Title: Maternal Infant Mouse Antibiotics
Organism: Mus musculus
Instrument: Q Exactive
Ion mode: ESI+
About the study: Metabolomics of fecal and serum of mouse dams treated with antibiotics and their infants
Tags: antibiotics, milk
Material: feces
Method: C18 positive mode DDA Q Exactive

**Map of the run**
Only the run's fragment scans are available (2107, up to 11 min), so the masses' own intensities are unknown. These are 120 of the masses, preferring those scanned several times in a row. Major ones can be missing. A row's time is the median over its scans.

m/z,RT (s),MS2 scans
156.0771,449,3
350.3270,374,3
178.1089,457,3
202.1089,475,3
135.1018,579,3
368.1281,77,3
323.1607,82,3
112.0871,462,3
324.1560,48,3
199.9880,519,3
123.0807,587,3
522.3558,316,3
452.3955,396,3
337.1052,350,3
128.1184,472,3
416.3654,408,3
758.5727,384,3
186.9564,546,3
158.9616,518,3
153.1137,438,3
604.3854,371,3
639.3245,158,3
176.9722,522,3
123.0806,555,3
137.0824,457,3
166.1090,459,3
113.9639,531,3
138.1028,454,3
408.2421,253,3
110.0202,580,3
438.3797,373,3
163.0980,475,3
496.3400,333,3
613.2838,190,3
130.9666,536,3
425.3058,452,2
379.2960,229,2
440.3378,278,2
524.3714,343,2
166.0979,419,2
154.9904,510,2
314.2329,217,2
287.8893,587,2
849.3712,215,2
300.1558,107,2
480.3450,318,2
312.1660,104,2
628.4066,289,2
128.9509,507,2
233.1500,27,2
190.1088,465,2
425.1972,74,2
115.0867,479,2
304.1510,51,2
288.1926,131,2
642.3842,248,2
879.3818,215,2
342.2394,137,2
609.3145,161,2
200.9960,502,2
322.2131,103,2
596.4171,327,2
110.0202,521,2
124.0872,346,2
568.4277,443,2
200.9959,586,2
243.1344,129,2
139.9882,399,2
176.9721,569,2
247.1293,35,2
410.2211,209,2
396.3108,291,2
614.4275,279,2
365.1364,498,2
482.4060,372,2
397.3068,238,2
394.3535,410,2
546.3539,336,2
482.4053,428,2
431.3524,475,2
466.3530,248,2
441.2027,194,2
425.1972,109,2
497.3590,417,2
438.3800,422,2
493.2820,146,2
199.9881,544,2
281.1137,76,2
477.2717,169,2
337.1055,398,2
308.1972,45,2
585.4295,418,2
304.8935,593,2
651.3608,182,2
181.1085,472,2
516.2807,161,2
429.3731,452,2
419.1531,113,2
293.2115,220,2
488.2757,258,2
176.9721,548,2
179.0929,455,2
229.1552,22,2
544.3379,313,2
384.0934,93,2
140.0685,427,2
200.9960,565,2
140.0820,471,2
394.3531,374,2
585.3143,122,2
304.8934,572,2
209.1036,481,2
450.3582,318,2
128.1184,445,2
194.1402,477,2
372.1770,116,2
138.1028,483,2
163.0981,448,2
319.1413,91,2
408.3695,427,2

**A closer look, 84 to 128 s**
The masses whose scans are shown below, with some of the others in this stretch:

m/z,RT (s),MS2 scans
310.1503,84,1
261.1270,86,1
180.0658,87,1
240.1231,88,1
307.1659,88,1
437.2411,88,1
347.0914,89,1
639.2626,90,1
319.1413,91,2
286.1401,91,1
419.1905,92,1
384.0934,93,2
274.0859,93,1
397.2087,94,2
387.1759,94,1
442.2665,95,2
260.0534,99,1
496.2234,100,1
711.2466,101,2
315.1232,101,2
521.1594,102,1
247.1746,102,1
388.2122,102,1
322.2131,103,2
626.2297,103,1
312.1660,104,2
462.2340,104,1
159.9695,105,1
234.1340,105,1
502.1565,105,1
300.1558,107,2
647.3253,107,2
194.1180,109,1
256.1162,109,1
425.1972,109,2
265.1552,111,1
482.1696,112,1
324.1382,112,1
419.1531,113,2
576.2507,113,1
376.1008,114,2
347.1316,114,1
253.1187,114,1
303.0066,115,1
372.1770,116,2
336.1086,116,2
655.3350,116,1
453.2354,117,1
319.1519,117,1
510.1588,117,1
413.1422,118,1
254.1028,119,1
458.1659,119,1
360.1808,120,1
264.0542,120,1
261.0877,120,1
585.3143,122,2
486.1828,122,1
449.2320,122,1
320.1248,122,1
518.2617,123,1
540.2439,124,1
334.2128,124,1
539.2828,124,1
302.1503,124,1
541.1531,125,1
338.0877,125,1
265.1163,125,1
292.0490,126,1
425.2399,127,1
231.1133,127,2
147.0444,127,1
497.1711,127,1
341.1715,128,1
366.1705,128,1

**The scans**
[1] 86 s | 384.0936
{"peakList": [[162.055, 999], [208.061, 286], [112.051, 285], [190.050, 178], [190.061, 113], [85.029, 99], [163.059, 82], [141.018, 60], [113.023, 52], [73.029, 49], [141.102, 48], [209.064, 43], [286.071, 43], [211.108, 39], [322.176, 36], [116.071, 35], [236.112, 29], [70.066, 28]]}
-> Ion C16H18NO10+, likely [M+H]+ of C16H17NO10; structure open. Class: Organooxygen compounds.
Peak formulas, by exact mass: m/z 73.029 C3H5O2+; m/z 85.029 C4H5O2+; m/z 113.023 C5H5O3+; m/z 141.018 C6H5O4+; m/z 162.055 C9H8NO2+; m/z 190.050 C10H8NO3+ (loss of C6H10O7); m/z 208.061 C10H10NO4+ (loss of C6H8O6); m/z 286.071 C15H12NO5+

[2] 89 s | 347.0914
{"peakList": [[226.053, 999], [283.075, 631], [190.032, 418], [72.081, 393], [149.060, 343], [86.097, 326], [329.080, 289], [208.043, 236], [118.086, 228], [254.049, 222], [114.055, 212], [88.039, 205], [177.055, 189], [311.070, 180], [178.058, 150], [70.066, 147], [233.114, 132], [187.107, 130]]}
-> Best ion formula, uncertain: C13H19N2O7S+.
Peak formulas, by exact mass: m/z 70.066 C4H8N+; m/z 72.081 C4H10N+; m/z 86.097 C5H12N+; m/z 88.039 C3H6NO2+; m/z 114.055 C5H8NO2+; m/z 118.086 C5H12NO2+; m/z 149.060 C9H9O2+ (loss of C4H10N2O5S); m/z 177.055 C10H9O3+ (loss of C3H10N2O4S); m/z 187.107 C8H15N2O3+ (loss of C5H4O4S); m/z 190.032 C10H8NOS+; m/z 208.043 C10H10NO2S+ (loss of C3H9NO5); m/z 226.053 C10H12NO3S+ (loss of C3H7NO4); m/z 233.114 C9H17N2O5+ (loss of C4H2O2S); m/z 254.049 C11H12NO4S+ (loss of C2H7NO3); m/z 283.075 C12H15N2O4S+ (loss of CH2O2 + H2O); m/z 311.070 C13H15N2O5S+ (loss of 2 H2O); m/z 329.080 C13H17N2O6S+ (loss of H2O)

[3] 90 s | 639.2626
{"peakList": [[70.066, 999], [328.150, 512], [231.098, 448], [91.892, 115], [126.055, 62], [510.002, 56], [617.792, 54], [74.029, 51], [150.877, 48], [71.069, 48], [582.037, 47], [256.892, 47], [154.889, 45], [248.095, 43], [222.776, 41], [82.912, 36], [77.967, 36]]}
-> By mass alone: 126.055 C6H8NO2+, 70.066 C4H8N+. Often a marker: 70.066 (proline immonium); isomers are possible.

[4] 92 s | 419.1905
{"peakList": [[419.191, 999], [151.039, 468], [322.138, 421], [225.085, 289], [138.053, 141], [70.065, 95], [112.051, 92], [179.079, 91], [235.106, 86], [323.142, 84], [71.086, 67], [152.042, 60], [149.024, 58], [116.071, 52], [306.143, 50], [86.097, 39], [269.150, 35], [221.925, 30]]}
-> Ion C18H28N4NaO6+, likely [M+Na]+ of C18H28N4O6; structure open. Class: Polypeptides.
Peak formulas, by exact mass: m/z 70.065 C4H8N+; m/z 71.086 C5H11+; m/z 86.097 C5H12N+; m/z 112.051 C4H6N3O+; m/z 116.071 C5H10NO2+; m/z 138.053 C5H9NNaO2+; m/z 149.024 C8H5O3+; m/z 151.039 C8H7O3+; m/z 179.079 C7H12N2NaO2+; m/z 225.085 C8H14N2NaO4+ (loss of C10H14N2O2); m/z 235.106 C10H16N2NaO3+ (loss of C8H12N2O3); m/z 269.150 C13H21N2O4+ (loss of C5H7N2NaO2); m/z 306.143 C13H21N3NaO4+ (loss of C5H7NO2); m/z 322.138 C13H21N3NaO5+ (loss of C5H7NO); m/z 419.191 C18H28N4NaO6+ (precursor)

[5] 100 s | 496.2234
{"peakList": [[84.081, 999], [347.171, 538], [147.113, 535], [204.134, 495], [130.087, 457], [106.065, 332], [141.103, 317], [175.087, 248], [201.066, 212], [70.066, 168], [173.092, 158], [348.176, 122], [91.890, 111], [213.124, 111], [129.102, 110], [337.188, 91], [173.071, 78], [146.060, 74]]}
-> Ion C22H34N5O6S+, likely [M+H]+ of C22H33N5O6S; structure open.
Peak formulas, by exact mass: m/z 70.066 C4H8N+; m/z 84.081 C5H10N+; m/z 106.065 C7H8N+; m/z 129.102 C6H13N2O+; m/z 130.087 C6H12NO2+; m/z 141.103 C7H13N2O+; m/z 146.060 C9H8NO+; m/z 147.113 C6H15N2O2+; m/z 173.071 C10H9N2O+; m/z 173.092 C7H13N2O3+; m/z 175.087 C10H11N2O+; m/z 204.134 C8H18N3O3+; m/z 213.124 C10H17N2O3+; m/z 337.188 C16H25N4O4+ (loss of C6H9NO2S); m/z 347.171 C17H23N4O4+ (loss of C5H11NO2S)
Ranked candidates for C22H33N5O6S [M+H]+: CC1(C)SC(C(NC(=O)C(N)c2ccccc2)C(=O)NCCCCC(N)C(=O)O)NC1C(=O)O (in silico) 22%; something else 78%

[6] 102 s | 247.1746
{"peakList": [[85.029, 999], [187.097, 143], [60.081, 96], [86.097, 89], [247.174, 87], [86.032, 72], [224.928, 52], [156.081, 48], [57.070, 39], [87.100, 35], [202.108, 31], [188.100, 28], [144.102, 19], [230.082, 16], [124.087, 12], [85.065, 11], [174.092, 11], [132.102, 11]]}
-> By mass alone: 60.081 C3H10N+.

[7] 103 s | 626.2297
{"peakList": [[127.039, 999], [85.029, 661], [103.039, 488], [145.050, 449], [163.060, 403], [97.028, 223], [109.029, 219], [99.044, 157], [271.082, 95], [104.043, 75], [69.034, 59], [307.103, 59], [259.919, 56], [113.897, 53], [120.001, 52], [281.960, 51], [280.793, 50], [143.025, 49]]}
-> Ion C25H40NO17+, likely [M+NH4]+ of C25H36O17; structure open. Class: Saccharolipids.
Peak formulas, by exact mass: m/z 69.034 C4H5O+; m/z 85.029 C4H5O2+; m/z 97.028 C5H5O2+; m/z 99.044 C5H7O2+; m/z 103.039 C4H7O3+; m/z 109.029 C6H5O2+; m/z 127.039 C6H7O3+; m/z 145.050 C6H9O4+; m/z 163.060 C6H11O5+; m/z 271.082 C12H15O7+; m/z 307.103 C12H19O9+

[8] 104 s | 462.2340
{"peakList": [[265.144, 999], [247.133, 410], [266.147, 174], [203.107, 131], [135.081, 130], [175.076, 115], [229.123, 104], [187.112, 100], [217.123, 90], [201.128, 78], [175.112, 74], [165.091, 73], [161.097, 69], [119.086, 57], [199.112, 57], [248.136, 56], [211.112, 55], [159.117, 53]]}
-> Ion C21H36NO10+, likely [M+NH4]+ of C21H32O10; structure open. Class: Prenol lipids.
Peak formulas, by exact mass: m/z 119.086 C9H11+; m/z 135.081 C9H11O+; m/z 159.117 C12H15+; m/z 161.097 C11H13O+; m/z 165.091 C10H13O2+; m/z 175.076 C11H11O2+; m/z 175.112 C12H15O+; m/z 187.112 C13H15O+; m/z 199.112 C14H15O+; m/z 201.128 C14H17O+; m/z 203.107 C13H15O2+; m/z 211.112 C15H15O+; m/z 217.123 C14H17O2+; m/z 229.123 C15H17O2+; m/z 247.133 C15H19O3+; m/z 265.144 C15H21O4+ (loss of C6H15NO6)
Ranked candidates for C21H32O10 [M+NH4]+: dihydrophaseic acid 4-O-glucoside, CC(C=CC1(O)C2(C)COC1(C)CC(OC1OC(CO)C(O)C(O)C1O)C2)=CC(=O)O 28%; CC1C2(OC3OC(CO)C(O)C(O)C3O)CC34CC(=O)OC3(CC(O)C4C)C1(C)CO2 5%; something else 67%

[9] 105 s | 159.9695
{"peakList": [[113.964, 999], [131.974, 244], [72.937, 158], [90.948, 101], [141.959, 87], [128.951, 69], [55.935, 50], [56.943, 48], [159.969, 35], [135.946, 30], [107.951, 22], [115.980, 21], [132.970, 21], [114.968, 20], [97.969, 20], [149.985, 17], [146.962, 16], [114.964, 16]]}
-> Reads as inorganic or metal-containing ion.

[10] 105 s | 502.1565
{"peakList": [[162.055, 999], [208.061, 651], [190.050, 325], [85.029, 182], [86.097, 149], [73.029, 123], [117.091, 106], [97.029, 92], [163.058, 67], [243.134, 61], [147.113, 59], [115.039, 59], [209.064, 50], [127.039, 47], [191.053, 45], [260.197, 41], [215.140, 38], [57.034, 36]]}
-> Ion C21H28NO13+, likely [M+H]+ of C21H27NO13; structure open. Class: Indoles and derivatives.
Peak formulas, by exact mass: m/z 73.029 C3H5O2+; m/z 85.029 C4H5O2+; m/z 86.097 C5H12N+; m/z 97.029 C5H5O2+; m/z 115.039 C5H7O3+; m/z 117.091 C6H13O2+; m/z 127.039 C6H7O3+; m/z 162.055 C9H8NO2+; m/z 190.050 C10H8NO3+; m/z 208.061 C10H10NO4+

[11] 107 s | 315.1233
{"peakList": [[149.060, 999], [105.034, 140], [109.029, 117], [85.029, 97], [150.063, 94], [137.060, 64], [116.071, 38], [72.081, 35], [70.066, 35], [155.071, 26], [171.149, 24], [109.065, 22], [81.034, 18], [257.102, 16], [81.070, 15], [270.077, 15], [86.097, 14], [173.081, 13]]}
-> [M+H]+ of C18H18O5, probably Diethylene glycol dibenzoate, O=C(OCCOCCOC(=O)c1ccccc1)c1ccccc1.
Peak formulas, by exact mass: m/z 85.029 C4H5O2+; m/z 105.034 C7H5O+ benzoyl; m/z 109.029 C6H5O2+; m/z 137.060 C8H9O2+ (loss of C10H10O3); m/z 149.060 C9H9O2+ (loss of C9H10O3)
Ranked candidates for C18H18O5 [M+H]+: Diethylene glycol dibenzoate, O=C(OCCOCCOC(=O)c1ccccc1)c1ccccc1 81%; something else 19%

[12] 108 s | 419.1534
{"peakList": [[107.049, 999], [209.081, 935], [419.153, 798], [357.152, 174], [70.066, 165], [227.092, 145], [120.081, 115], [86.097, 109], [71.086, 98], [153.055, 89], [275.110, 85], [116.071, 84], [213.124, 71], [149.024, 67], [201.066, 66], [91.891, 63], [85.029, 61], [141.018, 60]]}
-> By mass alone: 153.055 C8H9O3+, 141.018 C6H5O4+, 120.081 C8H10N+, 116.071 C5H10NO2+, 107.049 C7H7O+, 86.097 C5H12N+, 85.029 C4H5O2+, 71.086 C5H11+, 70.066 C4H8N+. Often a marker: 70.066 (proline immonium); isomers are possible.

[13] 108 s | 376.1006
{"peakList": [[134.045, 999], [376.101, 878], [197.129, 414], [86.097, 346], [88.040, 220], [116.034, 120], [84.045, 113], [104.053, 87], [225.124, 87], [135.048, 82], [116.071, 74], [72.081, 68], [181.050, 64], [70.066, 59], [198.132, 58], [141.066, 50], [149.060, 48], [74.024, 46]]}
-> Best ion formula, uncertain: C16H19NNaO8+. This ion alone may not settle the call.
Peak formulas, by exact mass: m/z 70.066 C4H8N+; m/z 72.081 C4H10N+; m/z 74.024 C2H4NO2+; m/z 84.045 C4H6NO+; m/z 86.097 C5H12N+; m/z 88.040 C3H6NO2+; m/z 116.034 C4H6NO3+; m/z 116.071 C5H10NO2+; m/z 134.045 C4H8NO4+; m/z 149.060 C9H9O2+; m/z 181.050 C9H9O4+ (loss of C7H10NNaO4); m/z 376.101 C16H19NNaO8+ (precursor)

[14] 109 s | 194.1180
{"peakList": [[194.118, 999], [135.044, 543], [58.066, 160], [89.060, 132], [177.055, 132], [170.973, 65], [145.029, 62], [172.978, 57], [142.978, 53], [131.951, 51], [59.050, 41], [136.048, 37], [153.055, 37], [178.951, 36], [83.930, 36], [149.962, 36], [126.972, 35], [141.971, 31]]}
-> Best ion formula, uncertain: C11H16NO2+.
Peak formulas, by exact mass: m/z 58.066 C3H8N+ (loss of C8H8O2); m/z 59.050 C3H7O+ (loss of C8H9NO); m/z 135.044 C8H7O2+ (loss of C3H9N); m/z 194.118 C11H16NO2+ (precursor)
Ranked candidates for C11H16NO2 [M]+: (3-carboxyphenyl)methyl-trimethylazanium, C[N+](C)(C)Cc1cccc(C(=O)O)c1 36%; (4-carboxyphenyl)methyl-trimethylazanium, C[N+](C)(C)Cc1ccc(C(=O)O)cc1 5%; something else 59%

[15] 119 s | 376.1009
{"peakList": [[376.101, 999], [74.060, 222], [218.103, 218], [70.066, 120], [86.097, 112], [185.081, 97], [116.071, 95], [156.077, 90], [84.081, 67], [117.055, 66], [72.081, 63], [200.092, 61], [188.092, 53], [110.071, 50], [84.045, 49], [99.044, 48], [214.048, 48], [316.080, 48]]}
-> Formula candidates: C16H19NNaO8+, score 0.29. Mass differences fit C2H4O2 to 316.080, C6H10O5 to 214.048. By mass alone: 156.077 C6H10N3O2+, 117.055 C5H9O3+, 116.071 C5H10NO2+, 110.071 C5H8N3+, 99.044 C5H7O2+, 86.097 C5H12N+, 84.081 C5H10N+, 84.045 C4H6NO+, 74.060 C3H8NO+, 72.081 C4H10N+, 70.066 C4H8N+. Often a marker: 110.071 (histidine immonium), 86.097 (leucine or isoleucine immonium), 84.081 (lysine or pipecolate immonium); isomers are possible.

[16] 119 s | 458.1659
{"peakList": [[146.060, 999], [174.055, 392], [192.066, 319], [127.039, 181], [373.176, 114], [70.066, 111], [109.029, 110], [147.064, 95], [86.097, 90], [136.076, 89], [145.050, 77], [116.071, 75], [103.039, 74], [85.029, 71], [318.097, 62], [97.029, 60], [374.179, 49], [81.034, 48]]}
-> Best ion formula, uncertain: C20H28NO11+.
Peak formulas, by exact mass: m/z 70.066 C4H8N+; m/z 81.034 C5H5O+; m/z 85.029 C4H5O2+; m/z 86.097 C5H12N+; m/z 97.029 C5H5O2+; m/z 103.039 C4H7O3+; m/z 109.029 C6H5O2+; m/z 116.071 C5H10NO2+; m/z 127.039 C6H7O3+; m/z 136.076 C8H10NO+; m/z 145.050 C6H9O4+; m/z 146.060 C9H8NO+; m/z 174.055 C10H8NO2+; m/z 192.066 C10H10NO3+

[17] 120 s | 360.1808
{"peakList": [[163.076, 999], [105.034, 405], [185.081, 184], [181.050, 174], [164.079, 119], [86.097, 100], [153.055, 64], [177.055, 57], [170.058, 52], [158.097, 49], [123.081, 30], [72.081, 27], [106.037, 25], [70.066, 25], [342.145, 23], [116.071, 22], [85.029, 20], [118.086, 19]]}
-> [M+NH4]+ of C20H22O5; best candidate, uncertain: Di(propylene glycol) dibenzoate, CC(COCC(C)OC(=O)c1ccccc1)OC(=O)c1ccccc1.
Peak formulas, by exact mass: m/z 105.034 C7H5O+; m/z 153.055 C8H9O3+; m/z 158.097 C11H12N+; m/z 163.076 C10H11O2+ (loss of C10H15NO3); m/z 177.055 C10H9O3+ (loss of C10H17NO2); m/z 181.050 C9H9O4+ (loss of C11H17NO); m/z 185.081 C9H13O4+ (loss of C11H13NO)
Ranked candidates for C20H22O5 [M+NH4]+: Di(propylene glycol) dibenzoate, CC(COCC(C)OC(=O)c1ccccc1)OC(=O)c1ccccc1 57%; 3-(3-benzoyloxypropoxy)propyl benzoate, O=C(OCCCOCCCOC(=O)c1ccccc1)c1ccccc1 11%; 2-(2-benzoyloxypropoxy)propyl benzoate, CC(COC(=O)c1ccccc1)OCC(C)OC(=O)c1ccccc1 11%; something else 21%

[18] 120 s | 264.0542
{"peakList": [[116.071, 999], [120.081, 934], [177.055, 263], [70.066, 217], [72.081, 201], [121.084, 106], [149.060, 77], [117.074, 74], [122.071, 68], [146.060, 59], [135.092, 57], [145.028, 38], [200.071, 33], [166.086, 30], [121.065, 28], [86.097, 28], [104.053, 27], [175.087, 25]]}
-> Best ion formula, uncertain: C9H14NO6S+. This ion alone may not settle the call.

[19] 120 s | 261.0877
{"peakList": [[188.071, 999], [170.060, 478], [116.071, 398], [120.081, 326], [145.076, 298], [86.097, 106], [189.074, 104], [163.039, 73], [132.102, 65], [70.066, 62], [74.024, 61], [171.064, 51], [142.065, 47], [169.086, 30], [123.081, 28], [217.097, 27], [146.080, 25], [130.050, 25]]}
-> [M+H]+ of C13H12N2O4; best candidate, uncertain: O=C(O)C1Cc2c([nH]c3ccccc23)C(C(=O)O)N1.
Peak formulas, by exact mass: m/z 70.066 C4H8N+ (loss of C9H5NO4); m/z 74.024 C2H4NO2+ (loss of C11H9NO2); m/z 120.081 C8H10N+ (loss of C5H3NO4); m/z 142.065 C10H8N+ (loss of C3H5NO4); m/z 145.076 C9H9N2+ (loss of C4H4O4); m/z 163.039 C9H7O3+ (loss of C4H6N2O); m/z 170.060 C11H8NO+ (loss of C2H5NO3); m/z 188.071 C11H10NO2+ (loss of C2H3NO2)
Ranked candidates for C13H12N2O4 [M+H]+: O=C(O)C1Cc2c([nH]c3ccccc23)C(C(=O)O)N1 53%; O=CC(=O)NC(Cc1c[nH]c2ccccc12)C(=O)O (in silico) 3%; something else 44%

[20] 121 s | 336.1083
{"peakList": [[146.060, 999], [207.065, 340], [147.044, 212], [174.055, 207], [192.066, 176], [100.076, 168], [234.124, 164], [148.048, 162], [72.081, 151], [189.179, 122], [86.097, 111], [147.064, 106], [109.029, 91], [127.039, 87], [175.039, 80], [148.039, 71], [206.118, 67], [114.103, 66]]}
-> Ion C16H18NO7+, likely [M+H]+ of C16H17NO7; structure open.
Peak formulas, by exact mass: m/z 72.081 C4H10N+; m/z 86.097 C5H12N+; m/z 100.076 C5H10NO+; m/z 109.029 C6H5O2+; m/z 127.039 C6H7O3+; m/z 146.060 C9H8NO+ (loss of C7H10O6); m/z 147.044 C9H7O2+ (loss of C7H11NO5); m/z 148.039 C8H6NO2+ (loss of C8H12O5); m/z 174.055 C10H8NO2+ (loss of C6H10O5); m/z 175.039 C10H7O3+ (loss of C6H11NO4); m/z 192.066 C10H10NO3+ (loss of C6H8O4); m/z 206.118 C12H16NO2+ (loss of C4H2O5); m/z 207.065 C11H11O4+ (loss of C5H7NO3)

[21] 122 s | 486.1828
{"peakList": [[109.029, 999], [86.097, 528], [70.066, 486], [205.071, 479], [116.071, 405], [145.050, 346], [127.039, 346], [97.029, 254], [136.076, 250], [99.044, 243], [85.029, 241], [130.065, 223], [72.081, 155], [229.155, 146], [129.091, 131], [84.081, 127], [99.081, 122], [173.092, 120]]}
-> Best ion formula, uncertain: C18H32NO14+.
Peak formulas, by exact mass: m/z 85.029 C4H5O2+; m/z 97.029 C5H5O2+; m/z 99.044 C5H7O2+; m/z 99.081 C6H11O+; m/z 109.029 C6H5O2+; m/z 127.039 C6H7O3+; m/z 129.091 C7H13O2+; m/z 145.050 C6H9O4+; m/z 205.071 C8H13O6+

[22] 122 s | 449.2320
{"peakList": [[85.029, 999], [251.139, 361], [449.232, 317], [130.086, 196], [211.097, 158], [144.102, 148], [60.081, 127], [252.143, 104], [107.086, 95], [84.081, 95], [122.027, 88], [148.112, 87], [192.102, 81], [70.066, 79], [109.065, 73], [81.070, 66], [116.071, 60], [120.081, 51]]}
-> Formula candidates: C20H37N2O7S+, score 0.60. Assuming C20H37N2O7S+: assigned ions: 251.139 C13H19N2O3+, 211.097 C11H15O4+, 192.102 C11H14NO2+, 148.112 C10H14N+, 144.102 C7H14NO2+, 130.086 C6H12NO2+, 122.027 C3H8NO2S+, 120.081 C8H10N+, 116.071 C5H10NO2+, 109.065 C7H9O+, 107.086 C8H11+, 85.029 C4H5O2+, 84.081 C5H10N+, 81.070 C6H9+, 70.066 C4H8N+, 60.081 C3H10N+.

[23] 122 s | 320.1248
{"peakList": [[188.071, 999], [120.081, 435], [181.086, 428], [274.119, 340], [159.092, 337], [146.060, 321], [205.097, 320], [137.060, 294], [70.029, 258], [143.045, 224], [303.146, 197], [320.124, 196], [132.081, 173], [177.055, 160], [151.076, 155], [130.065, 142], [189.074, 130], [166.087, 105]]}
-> [M+H]+ of C15H17N3O5; a weak lead is aspartyltryptophan, NC(CC(=O)O)C(=O)NC(Cc1c[nH]c2ccccc12)C(=O)O or something close to it. Class: Carboxylic acids and derivatives.
Peak formulas, by exact mass: m/z 70.029 C3H4NO+; m/z 120.081 C8H10N+; m/z 130.065 C9H8N+ (loss of C6H10N2O5); m/z 132.081 C9H10N+ (loss of C6H8N2O5); m/z 137.060 C8H9O2+ (loss of C7H9N3O3); m/z 143.045 C5H7N2O3+ (loss of C10H11NO2); m/z 146.060 C9H8NO+ (loss of C6H10N2O4); m/z 151.076 C9H11O2+ (loss of C6H7N3O3); m/z 159.092 C10H11N2+ (loss of C5H7NO5); m/z 166.087 C9H12NO2+ (loss of C6H6N2O3); m/z 177.055 C10H9O3+ (loss of C5H9N3O2); m/z 181.086 C10H13O3+ (loss of C5H5N3O2); m/z 188.071 C11H10NO2+ (loss of C4H8N2O3); m/z 205.097 C11H13N2O2+ (loss of C4H5NO3); m/z 274.119 C14H16N3O3+ (loss of CH2O2); m/z 320.124 C15H18N3O5+ (precursor)
Ranked candidates for C15H17N3O5 [M+H]+: aspartyltryptophan, NC(CC(=O)O)C(=O)NC(Cc1c[nH]c2ccccc12)C(=O)O 6%; NC(CC(=O)NC(Cc1c[nH]c2ccccc12)C(=O)O)C(=O)O 4%; something else 90%

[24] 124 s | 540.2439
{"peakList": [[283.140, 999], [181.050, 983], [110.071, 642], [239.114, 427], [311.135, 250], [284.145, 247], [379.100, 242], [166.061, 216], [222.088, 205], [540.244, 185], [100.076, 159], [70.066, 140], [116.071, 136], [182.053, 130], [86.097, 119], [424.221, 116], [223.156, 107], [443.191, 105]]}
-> Ion C25H35N5NaO7+, likely [M+Na]+ of C25H35N5O7; structure open. A better scan would help confirm this.
Peak formulas, by exact mass: m/z 70.066 C4H8N+; m/z 86.097 C5H12N+; m/z 100.076 C5H10NO+; m/z 110.071 C5H8N3+; m/z 116.071 C5H10NO2+; m/z 166.061 C7H8N3O2+; m/z 222.088 C10H12N3O3+; m/z 223.156 C11H19N4O+; m/z 239.114 C10H15N4O3+; m/z 283.140 C12H19N4O4+; m/z 311.135 C13H19N4O5+; m/z 443.191 C20H28N4NaO6+ (loss of C5H7NO); m/z 540.244 C25H35N5NaO7+ (precursor)
Ranked candidates for C25H35N5O7 [M+Na]+: O=C1CCC(C(=O)N2CCCC2C(=O)N2CCCC2C(=O)N2CCCC2C(=O)N2CCCC2C(=O)O)N1 (in silico) 14%; something else 86%

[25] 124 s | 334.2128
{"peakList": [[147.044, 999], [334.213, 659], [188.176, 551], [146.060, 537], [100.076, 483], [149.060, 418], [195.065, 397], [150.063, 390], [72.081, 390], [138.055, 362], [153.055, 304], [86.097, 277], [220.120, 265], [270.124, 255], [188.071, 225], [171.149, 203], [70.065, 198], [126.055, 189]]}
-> Ion C18H28N3O3+, likely [M+H]+ of C18H27N3O3; structure open.
Peak formulas, by exact mass: m/z 70.065 C4H8N+; m/z 72.081 C4H10N+; m/z 86.097 C5H12N+; m/z 100.076 C5H10NO+; m/z 126.055 C6H8NO2+; m/z 138.055 C7H8NO2+ (loss of C11H20N2O); m/z 146.060 C9H8NO+ (loss of C9H20N2O2); m/z 147.044 C9H7O2+ (loss of C9H21N3O); m/z 149.060 C9H9O2+ (loss of C9H19N3O); m/z 153.055 C8H9O3+ (loss of C10H19N3); m/z 171.149 C9H19N2O+ (loss of C9H9NO2); m/z 188.071 C11H10NO2+ (loss of C7H18N2O); m/z 188.176 C9H22N3O+ (loss of C9H6O2); m/z 334.213 C18H28N3O3+ (precursor)
Ranked candidates for C18H27N3O3 [M+H]+: CC(=O)NCCCNCCCCNC(=O)C=Cc1ccc(O)cc1 (in silico) 12%; something else 88%

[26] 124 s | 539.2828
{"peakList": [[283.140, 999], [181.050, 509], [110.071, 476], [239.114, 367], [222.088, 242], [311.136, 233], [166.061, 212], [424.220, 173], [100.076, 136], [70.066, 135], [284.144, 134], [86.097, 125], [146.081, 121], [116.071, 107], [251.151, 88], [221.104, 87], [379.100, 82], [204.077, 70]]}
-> Best ion formula, uncertain: C24H39N6O8+.
Peak formulas, by exact mass: m/z 70.066 C4H8N+; m/z 86.097 C5H12N+; m/z 100.076 C5H10NO+; m/z 110.071 C5H8N3+; m/z 116.071 C5H10NO2+; m/z 146.081 C6H12NO3+; m/z 166.061 C7H8N3O2+; m/z 181.050 C9H9O4+; m/z 204.077 C10H10N3O2+; m/z 221.104 C10H13N4O2+; m/z 222.088 C10H12N3O3+; m/z 239.114 C10H15N4O3+; m/z 251.151 C12H19N4O2+; m/z 283.140 C12H19N4O4+; m/z 311.136 C13H19N4O5+; m/z 424.220 C19H30N5O6+ (loss of C5H9NO2)

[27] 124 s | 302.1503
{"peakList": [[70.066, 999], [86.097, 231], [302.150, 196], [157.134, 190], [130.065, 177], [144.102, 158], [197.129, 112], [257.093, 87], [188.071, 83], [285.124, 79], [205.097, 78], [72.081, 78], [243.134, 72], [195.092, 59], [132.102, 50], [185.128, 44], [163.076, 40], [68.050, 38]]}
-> [M+H]+ of C16H19N3O3; a weak lead is prolyltryptophan, O=C(O)C(Cc1c[nH]c2ccccc12)NC(=O)C1CCCN1 or something close to it. Class: Carboxylic acids and derivatives.
Peak formulas, by exact mass: m/z 70.066 C4H8N+; m/z 72.081 C4H10N+; m/z 86.097 C5H12N+; m/z 130.065 C9H8N+ (loss of C7H12N2O3); m/z 132.102 C6H14NO2+ (loss of C10H6N2O); m/z 144.102 C7H14NO2+ (loss of C9H6N2O); m/z 163.076 C10H11O2+ (loss of C6H9N3O); m/z 188.071 C11H10NO2+ (loss of C5H10N2O); m/z 195.092 C13H11N2+ (loss of C3H9NO3); m/z 197.129 C10H17N2O2+ (loss of C6H3NO); m/z 205.097 C11H13N2O2+ (loss of C5H7NO); m/z 257.093 C14H13N2O3+ (loss of C2H7N); m/z 285.124 C16H17N2O3+ (loss of NH3); m/z 302.150 C16H20N3O3+ (precursor)

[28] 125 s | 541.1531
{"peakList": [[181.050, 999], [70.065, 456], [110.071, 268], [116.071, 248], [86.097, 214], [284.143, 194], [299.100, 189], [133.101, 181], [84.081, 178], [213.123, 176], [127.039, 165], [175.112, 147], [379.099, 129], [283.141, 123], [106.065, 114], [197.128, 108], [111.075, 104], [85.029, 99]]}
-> Mass differences fit C6H10O5 to 379.099. By mass alone: 133.101 C10H13+, 127.039 C6H7O3+, 116.071 C5H10NO2+, 110.071 C5H8N3+, 106.065 C7H8N+, 86.097 C5H12N+, 85.029 C4H5O2+, 84.081 C5H10N+, 70.065 C4H8N+. Often a marker: 110.071 (histidine immonium), 86.097 (leucine or isoleucine immonium), 84.081 (lysine or pipecolate immonium); isomers are possible.

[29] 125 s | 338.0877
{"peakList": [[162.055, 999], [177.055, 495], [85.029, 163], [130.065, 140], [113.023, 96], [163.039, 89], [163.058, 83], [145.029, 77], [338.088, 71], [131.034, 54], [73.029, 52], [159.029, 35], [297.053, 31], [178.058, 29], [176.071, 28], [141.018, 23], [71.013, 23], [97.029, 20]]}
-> Best ion formula, uncertain: C15H16NO8+. Class: Organooxygen compounds.
Peak formulas, by exact mass: m/z 73.029 C3H5O2+; m/z 85.029 C4H5O2+; m/z 113.023 C5H5O3+; m/z 130.065 C9H8N+; m/z 131.034 C5H7O4+; m/z 145.029 C9H5O2+ (loss of C6H11NO6); m/z 162.055 C9H8NO2+ (loss of C6H8O6); m/z 163.039 C9H7O3+ (loss of C6H9NO5); m/z 177.055 C10H9O3+ (loss of C5H7NO5); m/z 338.088 C15H16NO8+ (precursor)

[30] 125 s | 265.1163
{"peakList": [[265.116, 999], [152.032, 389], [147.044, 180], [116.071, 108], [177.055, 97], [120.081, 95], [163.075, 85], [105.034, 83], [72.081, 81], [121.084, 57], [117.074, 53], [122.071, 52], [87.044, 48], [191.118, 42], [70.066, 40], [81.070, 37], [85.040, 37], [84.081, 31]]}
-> Ion C11H18N2NaO4+, likely [M+Na]+ of C11H18N2O4; structure open. Class: Carboxylic acids and derivatives. This ion alone may not settle the call.
Peak formulas, by exact mass: m/z 70.066 C4H8N+ (loss of C7H10NNaO4); m/z 72.081 C4H10N+ (loss of C7H8NNaO4); m/z 81.070 C6H9+ (loss of C5H9N2NaO4); m/z 84.081 C5H10N+ (loss of C6H8NNaO4); m/z 85.040 C3H5N2O+ (loss of C8H13NaO3); m/z 87.044 C4H7O2+ (loss of C7H11N2NaO2); m/z 105.034 C7H5O+; m/z 116.071 C5H10NO2+ (loss of C6H8NNaO2); m/z 120.081 C8H10N+ (loss of C3H8NNaO4); m/z 147.044 C9H7O2+; m/z 152.032 C5H7NNaO3+ (loss of C6H11NO); m/z 163.075 C10H11O2+; m/z 177.055 C10H9O3+; m/z 191.118 C11H15N2O+; m/z 265.116 C11H18N2NaO4+ (precursor)

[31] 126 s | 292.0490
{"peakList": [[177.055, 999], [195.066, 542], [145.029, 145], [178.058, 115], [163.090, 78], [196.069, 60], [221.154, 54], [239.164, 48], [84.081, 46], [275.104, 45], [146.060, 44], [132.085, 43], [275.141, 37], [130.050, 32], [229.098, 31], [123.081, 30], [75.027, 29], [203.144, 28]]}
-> Best ion formula, uncertain: C10H14NO7S+. Much of the strong signal is not assigned to this ion.

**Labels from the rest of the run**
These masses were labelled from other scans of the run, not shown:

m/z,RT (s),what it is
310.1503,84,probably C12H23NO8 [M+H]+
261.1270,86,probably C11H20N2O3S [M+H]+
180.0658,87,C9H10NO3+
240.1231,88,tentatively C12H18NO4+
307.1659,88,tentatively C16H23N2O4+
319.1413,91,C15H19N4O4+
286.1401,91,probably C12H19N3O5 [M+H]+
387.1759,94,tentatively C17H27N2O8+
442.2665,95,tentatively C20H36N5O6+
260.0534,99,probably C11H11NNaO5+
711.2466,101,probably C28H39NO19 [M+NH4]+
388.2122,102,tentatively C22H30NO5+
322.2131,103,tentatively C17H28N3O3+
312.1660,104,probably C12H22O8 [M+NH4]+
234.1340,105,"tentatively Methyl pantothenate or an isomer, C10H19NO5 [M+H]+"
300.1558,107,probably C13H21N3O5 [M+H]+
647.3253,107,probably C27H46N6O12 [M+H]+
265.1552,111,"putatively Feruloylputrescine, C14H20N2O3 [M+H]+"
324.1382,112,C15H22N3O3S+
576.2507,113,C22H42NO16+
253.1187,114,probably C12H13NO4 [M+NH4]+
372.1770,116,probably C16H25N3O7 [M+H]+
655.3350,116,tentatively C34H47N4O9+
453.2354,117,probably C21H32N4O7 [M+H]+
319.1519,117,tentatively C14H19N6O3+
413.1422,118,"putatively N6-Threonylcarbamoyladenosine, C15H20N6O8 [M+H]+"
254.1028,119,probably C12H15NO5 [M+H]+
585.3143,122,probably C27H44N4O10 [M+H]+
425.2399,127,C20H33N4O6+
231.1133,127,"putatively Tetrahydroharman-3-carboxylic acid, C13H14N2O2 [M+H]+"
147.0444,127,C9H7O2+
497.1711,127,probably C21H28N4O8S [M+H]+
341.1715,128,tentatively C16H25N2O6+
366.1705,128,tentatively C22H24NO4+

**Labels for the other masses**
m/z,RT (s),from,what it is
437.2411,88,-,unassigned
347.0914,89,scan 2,tentatively C13H19N2O7S+
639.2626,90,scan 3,unassigned
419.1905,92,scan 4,probably C18H28N4O6 [M+Na]+
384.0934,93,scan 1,probably C16H17NO10 [M+H]+
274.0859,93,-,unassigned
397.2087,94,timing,probably [M+H]+ of the molecule that gives 419.1905 (C18H28N4O6)
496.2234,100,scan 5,probably C22H33N5O6S [M+H]+
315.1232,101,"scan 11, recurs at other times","likely Diethylene glycol dibenzoate, C18H18O5 [M+H]+, usually a lab contaminant (perhaps background, or a peak's tail)"
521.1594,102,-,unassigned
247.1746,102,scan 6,unassigned
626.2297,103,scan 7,probably C25H36O17 [M+NH4]+
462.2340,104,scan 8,probably C21H32O10 [M+NH4]+
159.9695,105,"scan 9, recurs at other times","probably an inorganic or metal-containing ion (perhaps background, or a peak's tail)"
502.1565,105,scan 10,probably C21H27NO13 [M+H]+
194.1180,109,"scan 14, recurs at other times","tentatively C11H16NO2+ (perhaps background, or a peak's tail)"
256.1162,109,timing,probably [M+Na]+ of the molecule that gives 234.1340 (tentatively Methyl pantothenate or an isomer)
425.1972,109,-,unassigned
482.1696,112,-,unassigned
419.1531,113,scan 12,unassigned
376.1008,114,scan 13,tentatively C16H19NNaO8+
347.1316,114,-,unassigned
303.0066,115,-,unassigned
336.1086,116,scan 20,probably C16H17NO7 [M+H]+
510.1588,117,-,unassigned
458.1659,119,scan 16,tentatively C20H28NO11+
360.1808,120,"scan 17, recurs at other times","tentatively Di(propylene glycol) dibenzoate, C20H22O5 [M+NH4]+, usually a lab contaminant (perhaps background, or a peak's tail)"
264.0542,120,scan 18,tentatively C9H14NO6S+
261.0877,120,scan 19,"tentatively O=C(O)C1Cc2c([nH]c3ccccc23)C(C(=O)O)N1, C13H12N2O4 [M+H]+"
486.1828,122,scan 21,tentatively C18H32NO14+
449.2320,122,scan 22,unassigned
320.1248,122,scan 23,"tentatively aspartyltryptophan or an isomer, C15H17N3O5 [M+H]+"
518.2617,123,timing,probably [M+H]+ of the molecule that gives 540.2439 (C25H35N5O7)
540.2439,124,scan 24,probably C25H35N5O7 [M+Na]+
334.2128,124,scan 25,probably C18H27N3O3 [M+H]+
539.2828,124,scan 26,tentatively C24H39N6O8+
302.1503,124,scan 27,"tentatively prolyltryptophan or an isomer, C16H19N3O3 [M+H]+"
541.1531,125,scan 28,unassigned
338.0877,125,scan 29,tentatively C15H16NO8+
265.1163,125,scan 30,probably C11H18N2O4 [M+Na]+
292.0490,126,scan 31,tentatively C10H14NO7S+ (the spectrum may be mixed)

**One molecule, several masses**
- At 92 s, 2 masses probably come from one molecule, C18H28N4O6: 419.1905 [M+Na]+ and 397.2087 [M+H]+.
- At 105 s, 2 masses probably come from one molecule, tentatively Methyl pantothenate or an isomer (C10H19NO5): 234.1340 [M+H]+ and 256.1162 [M+Na]+.
- At 124 s, 2 masses probably come from one molecule, C25H35N5O7: 540.2439 [M+Na]+ and 518.2617 [M+H]+.